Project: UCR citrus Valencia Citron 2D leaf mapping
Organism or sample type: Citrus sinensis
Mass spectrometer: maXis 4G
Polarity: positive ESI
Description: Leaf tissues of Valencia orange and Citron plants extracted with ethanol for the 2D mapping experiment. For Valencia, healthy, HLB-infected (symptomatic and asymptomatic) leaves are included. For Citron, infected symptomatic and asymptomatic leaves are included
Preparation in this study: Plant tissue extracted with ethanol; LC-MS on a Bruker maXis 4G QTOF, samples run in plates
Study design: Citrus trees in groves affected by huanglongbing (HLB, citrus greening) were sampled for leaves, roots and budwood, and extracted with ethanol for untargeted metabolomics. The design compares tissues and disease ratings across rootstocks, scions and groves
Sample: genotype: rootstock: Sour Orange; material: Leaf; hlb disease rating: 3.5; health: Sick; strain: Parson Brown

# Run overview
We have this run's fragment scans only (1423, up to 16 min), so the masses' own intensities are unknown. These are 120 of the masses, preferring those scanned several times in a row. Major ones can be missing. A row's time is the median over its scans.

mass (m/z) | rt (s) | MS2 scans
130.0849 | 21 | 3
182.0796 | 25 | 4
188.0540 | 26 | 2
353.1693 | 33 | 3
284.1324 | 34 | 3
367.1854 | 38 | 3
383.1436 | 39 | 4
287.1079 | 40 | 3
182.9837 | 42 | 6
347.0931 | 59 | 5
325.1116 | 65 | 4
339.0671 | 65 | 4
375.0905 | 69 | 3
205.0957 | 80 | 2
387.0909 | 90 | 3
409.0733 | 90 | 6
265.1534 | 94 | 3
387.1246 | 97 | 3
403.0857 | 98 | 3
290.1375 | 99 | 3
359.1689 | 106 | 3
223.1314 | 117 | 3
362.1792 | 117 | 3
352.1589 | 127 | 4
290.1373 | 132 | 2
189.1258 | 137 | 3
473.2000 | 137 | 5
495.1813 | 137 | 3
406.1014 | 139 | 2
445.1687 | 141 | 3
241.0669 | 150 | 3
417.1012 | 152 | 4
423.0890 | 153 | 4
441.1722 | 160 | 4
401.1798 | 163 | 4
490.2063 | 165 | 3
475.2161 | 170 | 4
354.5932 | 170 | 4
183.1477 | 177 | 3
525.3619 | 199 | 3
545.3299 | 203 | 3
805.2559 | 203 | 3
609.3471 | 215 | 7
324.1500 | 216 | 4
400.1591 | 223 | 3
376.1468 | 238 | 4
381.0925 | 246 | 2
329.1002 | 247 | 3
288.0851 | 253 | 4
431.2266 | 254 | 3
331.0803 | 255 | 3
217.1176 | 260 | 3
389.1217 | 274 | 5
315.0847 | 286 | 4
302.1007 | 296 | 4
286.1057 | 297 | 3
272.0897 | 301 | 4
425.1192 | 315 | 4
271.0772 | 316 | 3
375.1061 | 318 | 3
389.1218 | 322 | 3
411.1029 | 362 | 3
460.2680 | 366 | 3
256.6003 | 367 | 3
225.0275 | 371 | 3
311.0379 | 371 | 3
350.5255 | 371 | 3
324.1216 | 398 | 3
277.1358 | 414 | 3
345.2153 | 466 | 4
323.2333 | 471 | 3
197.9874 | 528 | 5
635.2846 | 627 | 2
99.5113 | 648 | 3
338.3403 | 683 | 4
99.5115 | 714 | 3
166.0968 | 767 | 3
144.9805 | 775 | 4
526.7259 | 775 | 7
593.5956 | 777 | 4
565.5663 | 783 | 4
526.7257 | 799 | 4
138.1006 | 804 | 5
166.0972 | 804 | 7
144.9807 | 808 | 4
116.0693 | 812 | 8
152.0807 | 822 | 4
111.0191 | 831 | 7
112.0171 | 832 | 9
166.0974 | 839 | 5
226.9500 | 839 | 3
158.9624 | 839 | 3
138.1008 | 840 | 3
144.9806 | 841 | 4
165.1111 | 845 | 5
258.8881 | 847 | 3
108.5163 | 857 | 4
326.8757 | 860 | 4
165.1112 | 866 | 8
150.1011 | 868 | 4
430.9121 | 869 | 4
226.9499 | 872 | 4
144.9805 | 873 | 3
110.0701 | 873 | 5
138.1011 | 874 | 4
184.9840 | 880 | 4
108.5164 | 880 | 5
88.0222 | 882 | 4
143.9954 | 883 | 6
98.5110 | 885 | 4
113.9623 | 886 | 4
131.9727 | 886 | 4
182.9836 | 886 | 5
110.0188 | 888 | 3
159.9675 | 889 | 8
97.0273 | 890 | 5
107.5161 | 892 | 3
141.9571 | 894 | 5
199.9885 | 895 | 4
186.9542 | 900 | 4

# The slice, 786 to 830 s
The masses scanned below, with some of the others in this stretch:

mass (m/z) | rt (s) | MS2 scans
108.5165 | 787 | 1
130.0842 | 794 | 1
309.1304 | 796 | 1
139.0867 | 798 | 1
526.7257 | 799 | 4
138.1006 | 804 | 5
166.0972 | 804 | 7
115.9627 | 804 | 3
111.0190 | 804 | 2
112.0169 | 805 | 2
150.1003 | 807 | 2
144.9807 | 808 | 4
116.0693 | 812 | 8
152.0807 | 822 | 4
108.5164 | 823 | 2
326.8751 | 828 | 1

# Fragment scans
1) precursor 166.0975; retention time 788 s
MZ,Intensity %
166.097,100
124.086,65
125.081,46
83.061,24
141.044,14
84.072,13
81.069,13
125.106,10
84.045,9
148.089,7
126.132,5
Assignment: Likely formula C8H11N3O ([M+H]+, ion C8H12N3O+). This scan alone may not settle the call. Estimated probability 0.82.
Ranked candidates for C8H11N3O [M+H]+: N-(2,5-dimethylpyrimidin-4-yl)acetamide, CC(=O)Nc1nc(C)ncc1C (in silico): 0.07; CC(=O)Nc1cnc(C)nc1C (in silico): 0.03; CC(=O)Nc1nc(C)cnc1C (in silico): 0.03; not listed: 0.87
Assigned peaks: m/z 81.069 C6H9+; m/z 83.061 C4H7N2+; m/z 84.045 C4H6NO+; m/z 124.086 C6H10N3+; m/z 166.097 precursor

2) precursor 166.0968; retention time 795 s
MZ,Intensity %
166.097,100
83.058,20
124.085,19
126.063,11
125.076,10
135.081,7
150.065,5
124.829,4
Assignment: Tentative composition C8H12N3O+. This scan alone may not settle the call.

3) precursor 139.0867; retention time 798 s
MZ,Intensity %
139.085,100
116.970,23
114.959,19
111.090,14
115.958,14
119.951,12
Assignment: Tentative composition C7H11N2O+. This scan alone may not settle the call.

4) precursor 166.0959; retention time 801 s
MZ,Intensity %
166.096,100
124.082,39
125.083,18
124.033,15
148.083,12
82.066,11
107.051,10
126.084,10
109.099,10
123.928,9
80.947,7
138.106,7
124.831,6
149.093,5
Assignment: Tentative composition C8H12N3O+. This scan alone may not settle the call.

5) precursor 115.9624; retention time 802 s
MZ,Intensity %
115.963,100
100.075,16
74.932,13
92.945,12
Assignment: Likely inorganic or metal-containing ion. This scan alone may not settle the call. Estimated probability 0.78.

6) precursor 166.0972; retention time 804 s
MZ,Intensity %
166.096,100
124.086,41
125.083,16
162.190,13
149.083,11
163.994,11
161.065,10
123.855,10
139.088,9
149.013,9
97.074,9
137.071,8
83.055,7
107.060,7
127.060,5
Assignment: Losses from the precursor: C2H2O to 124.086. Low-mass fragments fit 139.088 C7H11N2O+.

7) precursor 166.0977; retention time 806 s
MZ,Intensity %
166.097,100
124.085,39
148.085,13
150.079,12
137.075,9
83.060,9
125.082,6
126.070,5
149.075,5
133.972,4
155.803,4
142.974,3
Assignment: The ion is C8H12N3O+. This scan alone may not settle the call.

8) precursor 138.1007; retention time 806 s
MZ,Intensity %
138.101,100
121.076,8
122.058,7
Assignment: Tentative composition C5H13N3Na+. This scan alone may not settle the call.

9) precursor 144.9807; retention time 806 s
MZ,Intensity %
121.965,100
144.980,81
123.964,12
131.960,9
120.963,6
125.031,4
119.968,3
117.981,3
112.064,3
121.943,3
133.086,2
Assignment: Likely inorganic or metal-containing ion. Estimated probability 0.80.

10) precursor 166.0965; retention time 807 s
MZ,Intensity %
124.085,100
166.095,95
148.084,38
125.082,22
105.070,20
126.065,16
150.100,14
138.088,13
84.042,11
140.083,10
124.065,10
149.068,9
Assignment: Tentative formulas, best first: C6H13N3NaO+, score 0.09. Losses from the precursor: C2H2O to 124.085.

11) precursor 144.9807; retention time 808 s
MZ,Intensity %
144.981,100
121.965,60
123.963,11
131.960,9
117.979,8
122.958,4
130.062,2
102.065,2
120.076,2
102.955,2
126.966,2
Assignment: Likely inorganic or metal-containing ion. Estimated probability 0.80.

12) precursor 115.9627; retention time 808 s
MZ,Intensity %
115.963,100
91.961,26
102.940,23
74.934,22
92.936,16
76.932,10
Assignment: Likely inorganic or metal-containing ion. This scan alone may not settle the call. Estimated probability 0.60.

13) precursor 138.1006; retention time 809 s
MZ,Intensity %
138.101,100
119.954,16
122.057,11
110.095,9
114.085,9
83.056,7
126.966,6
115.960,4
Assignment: Tentative composition C5H13N3Na+. This scan alone may not settle the call.

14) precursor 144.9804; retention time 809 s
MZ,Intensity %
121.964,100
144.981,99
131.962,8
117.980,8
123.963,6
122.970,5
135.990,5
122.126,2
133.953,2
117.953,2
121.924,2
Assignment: Likely inorganic or metal-containing ion. Estimated probability 0.80.

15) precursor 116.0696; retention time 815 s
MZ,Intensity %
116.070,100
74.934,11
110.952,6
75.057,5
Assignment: Tentative composition C5H10NO2+. This scan alone may not settle the call.

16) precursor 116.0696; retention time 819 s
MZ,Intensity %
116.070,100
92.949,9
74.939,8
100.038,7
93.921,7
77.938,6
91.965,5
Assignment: Tentative composition C5H10NO2+. This scan alone may not settle the call.

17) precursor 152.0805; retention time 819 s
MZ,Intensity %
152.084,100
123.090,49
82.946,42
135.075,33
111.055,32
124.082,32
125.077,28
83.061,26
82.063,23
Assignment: Tentative composition C7H10N3O+. This scan alone may not settle the call.

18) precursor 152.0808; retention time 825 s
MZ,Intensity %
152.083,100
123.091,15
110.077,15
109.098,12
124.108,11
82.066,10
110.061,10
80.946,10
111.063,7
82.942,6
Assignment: Tentative composition C7H10N3O+. This scan alone may not settle the call.

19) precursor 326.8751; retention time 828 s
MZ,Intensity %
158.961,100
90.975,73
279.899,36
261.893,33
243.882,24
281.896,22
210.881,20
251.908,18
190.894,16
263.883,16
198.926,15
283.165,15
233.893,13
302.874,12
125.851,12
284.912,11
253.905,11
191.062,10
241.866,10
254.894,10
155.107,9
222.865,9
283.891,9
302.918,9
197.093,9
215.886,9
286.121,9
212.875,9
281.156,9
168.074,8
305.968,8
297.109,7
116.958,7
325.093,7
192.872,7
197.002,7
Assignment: Likely inorganic or metal-containing ion. This scan alone may not settle the call. Estimated probability 0.78.

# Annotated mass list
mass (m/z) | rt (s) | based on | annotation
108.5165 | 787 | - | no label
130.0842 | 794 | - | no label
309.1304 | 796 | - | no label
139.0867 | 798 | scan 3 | tentatively C7H11N2O+
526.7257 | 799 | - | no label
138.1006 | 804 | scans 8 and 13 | tentatively C5H13N3Na+
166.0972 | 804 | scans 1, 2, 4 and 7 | probably C8H11N3O [M+H]+
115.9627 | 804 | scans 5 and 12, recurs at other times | probably an inorganic or metal-containing ion (perhaps background, or a peak's tail)
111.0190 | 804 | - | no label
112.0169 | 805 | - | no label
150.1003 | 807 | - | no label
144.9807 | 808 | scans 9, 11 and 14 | probably an inorganic or metal-containing ion
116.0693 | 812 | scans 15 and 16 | tentatively C5H10NO2+
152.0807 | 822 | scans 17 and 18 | tentatively C7H10N3O+
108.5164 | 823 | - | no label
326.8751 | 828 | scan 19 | probably an inorganic or metal-containing ion